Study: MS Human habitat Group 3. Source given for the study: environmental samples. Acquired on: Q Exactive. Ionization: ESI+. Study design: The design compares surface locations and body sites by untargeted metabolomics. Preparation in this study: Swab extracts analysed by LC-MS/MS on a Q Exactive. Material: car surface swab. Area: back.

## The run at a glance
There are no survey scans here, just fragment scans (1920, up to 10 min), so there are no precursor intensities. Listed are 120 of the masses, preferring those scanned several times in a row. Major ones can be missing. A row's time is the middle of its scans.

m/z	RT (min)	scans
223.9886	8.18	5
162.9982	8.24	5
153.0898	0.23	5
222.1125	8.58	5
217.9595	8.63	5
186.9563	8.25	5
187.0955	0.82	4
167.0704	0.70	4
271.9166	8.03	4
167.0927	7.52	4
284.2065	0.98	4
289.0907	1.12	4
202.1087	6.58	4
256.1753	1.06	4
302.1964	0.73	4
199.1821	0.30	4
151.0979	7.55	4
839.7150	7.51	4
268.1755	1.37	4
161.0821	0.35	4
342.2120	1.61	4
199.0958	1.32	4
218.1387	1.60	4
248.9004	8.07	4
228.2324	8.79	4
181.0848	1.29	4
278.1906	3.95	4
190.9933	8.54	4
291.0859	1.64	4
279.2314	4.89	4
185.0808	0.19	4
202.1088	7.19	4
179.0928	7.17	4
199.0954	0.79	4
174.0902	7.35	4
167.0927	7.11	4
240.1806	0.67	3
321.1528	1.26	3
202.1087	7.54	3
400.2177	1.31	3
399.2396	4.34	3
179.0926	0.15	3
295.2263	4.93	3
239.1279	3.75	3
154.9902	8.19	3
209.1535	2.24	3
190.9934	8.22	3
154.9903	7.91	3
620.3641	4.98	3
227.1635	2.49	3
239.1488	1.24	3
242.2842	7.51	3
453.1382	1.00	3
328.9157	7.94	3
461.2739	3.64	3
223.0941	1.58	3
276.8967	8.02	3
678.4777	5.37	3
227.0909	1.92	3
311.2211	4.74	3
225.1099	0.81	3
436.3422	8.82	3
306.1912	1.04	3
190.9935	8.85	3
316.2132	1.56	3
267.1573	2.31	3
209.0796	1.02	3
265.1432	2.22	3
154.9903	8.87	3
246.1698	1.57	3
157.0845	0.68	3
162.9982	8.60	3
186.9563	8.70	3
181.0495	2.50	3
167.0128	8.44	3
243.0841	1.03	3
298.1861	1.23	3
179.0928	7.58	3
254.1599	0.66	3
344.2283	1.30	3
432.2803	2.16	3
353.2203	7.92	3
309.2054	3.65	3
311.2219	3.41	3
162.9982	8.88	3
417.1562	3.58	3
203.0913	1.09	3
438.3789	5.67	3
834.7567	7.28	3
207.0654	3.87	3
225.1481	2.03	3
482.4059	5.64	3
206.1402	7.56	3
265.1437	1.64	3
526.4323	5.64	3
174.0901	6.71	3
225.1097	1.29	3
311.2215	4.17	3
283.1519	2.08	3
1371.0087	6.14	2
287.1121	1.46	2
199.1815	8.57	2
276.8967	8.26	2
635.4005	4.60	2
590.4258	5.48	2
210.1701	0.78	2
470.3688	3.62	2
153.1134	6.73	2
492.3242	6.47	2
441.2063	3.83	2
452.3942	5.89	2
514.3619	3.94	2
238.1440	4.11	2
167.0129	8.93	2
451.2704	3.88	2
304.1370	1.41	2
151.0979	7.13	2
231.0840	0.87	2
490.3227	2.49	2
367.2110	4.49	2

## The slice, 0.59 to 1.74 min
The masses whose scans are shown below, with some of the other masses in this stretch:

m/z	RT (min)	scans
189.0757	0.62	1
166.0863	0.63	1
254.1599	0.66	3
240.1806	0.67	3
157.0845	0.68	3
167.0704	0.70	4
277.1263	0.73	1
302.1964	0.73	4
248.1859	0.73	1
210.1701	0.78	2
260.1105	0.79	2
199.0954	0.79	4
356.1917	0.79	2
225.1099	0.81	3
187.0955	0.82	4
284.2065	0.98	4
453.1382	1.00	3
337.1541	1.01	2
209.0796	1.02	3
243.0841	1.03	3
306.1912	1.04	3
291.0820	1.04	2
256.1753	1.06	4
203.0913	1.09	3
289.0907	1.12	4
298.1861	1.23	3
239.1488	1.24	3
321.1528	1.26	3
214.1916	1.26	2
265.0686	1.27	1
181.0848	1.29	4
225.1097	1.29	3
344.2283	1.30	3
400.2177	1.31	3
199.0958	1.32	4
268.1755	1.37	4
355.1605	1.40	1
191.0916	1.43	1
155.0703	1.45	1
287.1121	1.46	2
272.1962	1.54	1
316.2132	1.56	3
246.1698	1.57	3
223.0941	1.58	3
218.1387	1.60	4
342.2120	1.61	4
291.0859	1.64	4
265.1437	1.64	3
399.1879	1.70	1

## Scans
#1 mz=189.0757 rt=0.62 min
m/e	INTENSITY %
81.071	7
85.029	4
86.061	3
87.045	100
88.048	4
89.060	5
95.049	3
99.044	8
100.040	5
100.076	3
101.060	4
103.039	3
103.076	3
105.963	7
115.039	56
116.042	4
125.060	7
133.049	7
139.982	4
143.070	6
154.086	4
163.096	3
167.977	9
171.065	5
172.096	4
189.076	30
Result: Ion formula C8H13O5+; adduct and structure open. Estimated probability 0.99.

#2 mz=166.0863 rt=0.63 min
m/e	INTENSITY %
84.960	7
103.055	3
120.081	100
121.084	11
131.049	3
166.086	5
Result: Ion formula C9H12NO2+; adduct and structure open. Estimated probability 1.00.

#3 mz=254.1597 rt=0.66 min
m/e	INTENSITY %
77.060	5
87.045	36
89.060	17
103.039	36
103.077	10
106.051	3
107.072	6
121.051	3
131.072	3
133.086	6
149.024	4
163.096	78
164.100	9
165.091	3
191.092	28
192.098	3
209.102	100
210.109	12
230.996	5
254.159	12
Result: Ion C10H24NO6+, likely [M+NH4]+ of C10H20O6; structure open. Estimated probability 0.94.
Candidates for C10H20O6 [M+NH4]+, with the chance of each:
  ethyl 2-[2-[2-(2-hydroxyethoxy)ethoxy]ethoxy]acetate, CCOC(=O)COCCOCCOCCO, p=0.23
  other, p=0.77

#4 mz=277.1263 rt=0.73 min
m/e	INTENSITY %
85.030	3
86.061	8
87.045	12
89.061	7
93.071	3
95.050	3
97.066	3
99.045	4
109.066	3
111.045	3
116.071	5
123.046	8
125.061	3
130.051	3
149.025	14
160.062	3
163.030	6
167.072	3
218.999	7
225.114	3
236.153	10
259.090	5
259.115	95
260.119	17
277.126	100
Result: Losses from the precursor: H2O to 259.115. Low-mass fragments fit 87.045 C4H7O2+.

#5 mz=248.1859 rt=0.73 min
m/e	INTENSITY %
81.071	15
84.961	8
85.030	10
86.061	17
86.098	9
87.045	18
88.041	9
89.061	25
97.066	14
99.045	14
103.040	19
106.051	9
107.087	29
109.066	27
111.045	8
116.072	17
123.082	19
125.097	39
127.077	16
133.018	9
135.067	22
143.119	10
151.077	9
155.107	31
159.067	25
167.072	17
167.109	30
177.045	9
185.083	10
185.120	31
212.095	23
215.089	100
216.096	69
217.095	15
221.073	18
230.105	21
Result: Ion formula probably C12H26NO4+. A better scan would help confirm this. Much of the strong signal is not assigned to this ion.

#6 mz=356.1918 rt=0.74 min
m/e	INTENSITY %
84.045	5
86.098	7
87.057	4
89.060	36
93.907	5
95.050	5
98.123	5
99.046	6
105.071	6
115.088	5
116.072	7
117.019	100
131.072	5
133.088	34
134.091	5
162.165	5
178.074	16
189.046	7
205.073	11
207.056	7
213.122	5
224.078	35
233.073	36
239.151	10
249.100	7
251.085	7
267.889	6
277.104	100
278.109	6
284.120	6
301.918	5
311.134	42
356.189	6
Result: Losses from the precursor: C2H7N to 311.134. Ion formula probably C14H30NO9+. A better scan would help confirm this.

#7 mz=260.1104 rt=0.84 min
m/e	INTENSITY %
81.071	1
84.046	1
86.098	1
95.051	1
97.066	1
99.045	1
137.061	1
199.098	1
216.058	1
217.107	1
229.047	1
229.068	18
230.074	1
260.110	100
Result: Losses from the precursor: CH5N to 229.068. Tentatively 2-[2-[2-(2-hydroxyethoxy)ethoxy]ethoxy]ethyl carbamate, NC(=O)OCCOCCOCCOCCO (C9H19NO6, [M+Na]+). Estimated probability 0.69. Likely class: Carboxylic acids and derivatives. This ion alone may not settle the call.

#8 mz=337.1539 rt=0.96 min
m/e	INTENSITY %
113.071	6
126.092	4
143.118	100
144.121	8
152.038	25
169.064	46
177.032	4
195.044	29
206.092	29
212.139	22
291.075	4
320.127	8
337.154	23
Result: Level 4: C12H24N4O5S | [M+H]+.

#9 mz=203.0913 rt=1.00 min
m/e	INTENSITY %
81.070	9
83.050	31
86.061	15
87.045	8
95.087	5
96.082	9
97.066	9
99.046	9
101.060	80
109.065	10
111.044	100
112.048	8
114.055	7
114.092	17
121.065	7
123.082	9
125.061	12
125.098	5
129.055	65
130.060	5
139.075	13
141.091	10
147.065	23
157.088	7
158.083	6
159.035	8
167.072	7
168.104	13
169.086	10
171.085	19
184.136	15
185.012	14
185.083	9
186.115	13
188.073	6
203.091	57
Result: Ion formula C9H15O5+; adduct and structure open. Estimated probability 0.98.

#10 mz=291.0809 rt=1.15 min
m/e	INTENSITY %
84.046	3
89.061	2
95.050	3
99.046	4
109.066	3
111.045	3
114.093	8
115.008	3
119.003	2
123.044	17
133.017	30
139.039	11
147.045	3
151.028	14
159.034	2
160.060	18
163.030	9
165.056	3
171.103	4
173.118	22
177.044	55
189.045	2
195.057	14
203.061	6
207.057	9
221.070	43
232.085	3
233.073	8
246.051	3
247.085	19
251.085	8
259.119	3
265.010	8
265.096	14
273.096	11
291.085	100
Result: Low-mass fragments fit 123.044 C7H7O2+.

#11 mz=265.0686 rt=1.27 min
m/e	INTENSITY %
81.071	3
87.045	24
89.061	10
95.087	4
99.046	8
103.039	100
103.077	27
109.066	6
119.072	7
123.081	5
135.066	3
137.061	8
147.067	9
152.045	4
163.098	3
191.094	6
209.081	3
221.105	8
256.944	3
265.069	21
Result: Ion C11H14NaO6+, likely [M+Na]+ of C11H14O6; structure open. This ion alone may not settle the call. Estimated probability 0.93.

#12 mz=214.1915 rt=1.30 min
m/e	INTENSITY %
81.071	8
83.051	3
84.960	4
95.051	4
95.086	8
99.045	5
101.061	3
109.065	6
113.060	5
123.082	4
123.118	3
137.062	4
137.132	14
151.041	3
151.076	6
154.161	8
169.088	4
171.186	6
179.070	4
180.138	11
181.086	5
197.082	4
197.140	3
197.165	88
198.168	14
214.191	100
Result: Ion C11H24N3O+, likely [M+H]+ of C11H23N3O; structure open. Estimated probability 0.94.
Candidates for C11H23N3O [M+H]+, with the chance of each:
  (5-amino-1,3,3-trimethylcyclohexyl)methylurea, CC1(C)CC(N)CC(C)(CNC(N)=O)C1, p=0.23
  [3-(aminomethyl)-3,5,5-trimethylcyclohexyl]urea, CC1(C)CC(NC(N)=O)CC(C)(CN)C1, p=0.04
  other, p=0.73

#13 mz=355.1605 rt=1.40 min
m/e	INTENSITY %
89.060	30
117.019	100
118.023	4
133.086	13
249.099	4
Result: Ion formula probably C14H27O10+. This ion alone may not settle the call. Estimated probability 0.65.

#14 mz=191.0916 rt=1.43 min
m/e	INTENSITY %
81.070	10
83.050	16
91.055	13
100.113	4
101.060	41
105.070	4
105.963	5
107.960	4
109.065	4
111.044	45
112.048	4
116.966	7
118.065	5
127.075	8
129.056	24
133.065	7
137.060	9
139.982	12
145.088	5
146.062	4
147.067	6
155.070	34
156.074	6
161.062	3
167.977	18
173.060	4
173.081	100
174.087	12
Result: Losses from the precursor: H2O to 173.081, 2 H2O to 155.070. Tentatively 6-(2-hydroxyethoxy)-6-oxohexanoic acid, O=C(O)CCCCC(=O)OCCO (C8H14O5, [M+H]+). Estimated probability 0.51.
Candidates for C8H14O5 [M+H]+, with the chance of each:
  6-(2-hydroxyethoxy)-6-oxohexanoic acid, O=C(O)CCCCC(=O)OCCO, p=0.51
  5-(2-hydroxy-1,3-dioxolan-2-yl)pentanoic acid, O=C(O)CCCCC1(O)OCCO1, p=0.03
  other, p=0.46

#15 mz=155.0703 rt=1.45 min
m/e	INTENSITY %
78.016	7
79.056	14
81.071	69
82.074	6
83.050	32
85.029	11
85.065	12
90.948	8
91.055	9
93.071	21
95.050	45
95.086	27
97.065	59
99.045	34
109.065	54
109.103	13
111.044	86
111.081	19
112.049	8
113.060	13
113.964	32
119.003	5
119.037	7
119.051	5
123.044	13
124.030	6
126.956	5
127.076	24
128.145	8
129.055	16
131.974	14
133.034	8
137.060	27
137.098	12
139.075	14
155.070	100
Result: Comes out with scan 14, and the two masses fit one molecule, C8H14O5, as [M+H]+ there and [M+H-2H2O]+ here. That would make the ion C8H11O3+.

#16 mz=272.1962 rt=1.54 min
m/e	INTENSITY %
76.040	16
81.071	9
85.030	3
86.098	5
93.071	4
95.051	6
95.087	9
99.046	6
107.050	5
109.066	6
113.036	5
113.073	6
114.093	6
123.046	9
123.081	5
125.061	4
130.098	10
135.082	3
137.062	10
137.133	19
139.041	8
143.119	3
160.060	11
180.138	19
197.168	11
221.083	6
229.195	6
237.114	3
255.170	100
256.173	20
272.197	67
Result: Losses from the precursor: NH3 to 255.170. Ion formula probably C13H26N3O3+. A better scan would help confirm this. Estimated probability 0.86.

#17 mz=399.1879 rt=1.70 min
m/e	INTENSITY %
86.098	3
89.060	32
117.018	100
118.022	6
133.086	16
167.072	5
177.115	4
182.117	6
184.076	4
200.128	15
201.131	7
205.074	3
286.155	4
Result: Low-mass fragments fit 117.018 C4H5O4+, 89.060 C4H9O2+. Possible markers: 89.060 (polyethylene glycol unit).

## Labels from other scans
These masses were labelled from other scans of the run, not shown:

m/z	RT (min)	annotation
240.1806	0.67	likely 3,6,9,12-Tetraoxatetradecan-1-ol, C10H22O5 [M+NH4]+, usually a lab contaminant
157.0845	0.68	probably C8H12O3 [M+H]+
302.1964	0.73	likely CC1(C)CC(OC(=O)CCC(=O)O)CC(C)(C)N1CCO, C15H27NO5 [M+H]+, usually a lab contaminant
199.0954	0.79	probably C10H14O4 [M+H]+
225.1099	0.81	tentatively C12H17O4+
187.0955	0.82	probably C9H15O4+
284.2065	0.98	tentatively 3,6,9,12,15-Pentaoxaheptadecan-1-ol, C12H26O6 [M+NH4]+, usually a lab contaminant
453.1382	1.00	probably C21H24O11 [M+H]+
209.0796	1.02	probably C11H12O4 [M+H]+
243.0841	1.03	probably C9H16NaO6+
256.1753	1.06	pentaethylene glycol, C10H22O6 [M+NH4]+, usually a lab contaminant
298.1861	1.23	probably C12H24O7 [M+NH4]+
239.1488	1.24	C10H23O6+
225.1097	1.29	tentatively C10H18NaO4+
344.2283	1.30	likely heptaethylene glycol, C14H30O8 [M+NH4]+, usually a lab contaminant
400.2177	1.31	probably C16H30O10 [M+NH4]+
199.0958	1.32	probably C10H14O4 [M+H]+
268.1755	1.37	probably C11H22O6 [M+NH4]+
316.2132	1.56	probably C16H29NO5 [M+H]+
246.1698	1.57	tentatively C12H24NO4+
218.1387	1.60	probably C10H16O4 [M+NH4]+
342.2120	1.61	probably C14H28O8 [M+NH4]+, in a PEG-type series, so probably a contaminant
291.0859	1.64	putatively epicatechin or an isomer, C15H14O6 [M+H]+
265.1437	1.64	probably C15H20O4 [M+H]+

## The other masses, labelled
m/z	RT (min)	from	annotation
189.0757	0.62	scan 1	C8H13O5+
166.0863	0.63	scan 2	C9H12NO2+
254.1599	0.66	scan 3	probably C10H20O6 [M+NH4]+
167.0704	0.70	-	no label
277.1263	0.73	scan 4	no label
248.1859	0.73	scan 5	tentatively C12H26NO4+ (the spectrum may be mixed)
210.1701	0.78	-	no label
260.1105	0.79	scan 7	tentatively 2-[2-[2-(2-hydroxyethoxy)ethoxy]ethoxy]ethyl carbamate, C9H19NO6 [M+Na]+, usually a lab contaminant
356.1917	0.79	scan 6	tentatively C14H30NO9+
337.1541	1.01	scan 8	probably C12H24N4O5S [M+H]+
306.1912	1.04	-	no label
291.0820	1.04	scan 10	no label
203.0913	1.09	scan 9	C9H15O5+
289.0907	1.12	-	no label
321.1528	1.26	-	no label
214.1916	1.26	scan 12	probably C11H23N3O [M+H]+
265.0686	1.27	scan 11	probably C11H14O6 [M+Na]+
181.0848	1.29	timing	probably [M+H-H2O]+ of the molecule that gives 199.0958 (C10H14O4)
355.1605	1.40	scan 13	tentatively C14H27O10+
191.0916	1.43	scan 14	tentatively 6-(2-hydroxyethoxy)-6-oxohexanoic acid, C8H14O5 [M+H]+, usually a lab contaminant
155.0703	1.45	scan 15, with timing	probably [M+H-2H2O]+ of the molecule that gives 191.0916 (tentatively 6-(2-hydroxyethoxy)-6-oxohexanoic acid), usually a lab contaminant
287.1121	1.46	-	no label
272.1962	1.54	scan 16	tentatively C13H26N3O3+
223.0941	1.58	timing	probably [M+Na]+ of the molecule that gives 218.1387 (C10H16O4)
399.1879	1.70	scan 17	no label

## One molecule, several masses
- At 1.32 min, 2 masses probably come from one molecule, C10H14O4: 199.0958 [M+H]+ and 181.0848 [M+H-H2O]+.
- At 1.43 min, 2 masses probably come from one molecule, tentatively 6-(2-hydroxyethoxy)-6-oxohexanoic acid (C8H14O5), usually a lab contaminant: 191.0916 [M+H]+ and 155.0703 [M+H-2H2O]+.
- At 1.60 min, 2 masses probably come from one molecule, C10H16O4: 218.1387 [M+NH4]+ and 223.0941 [M+Na]+.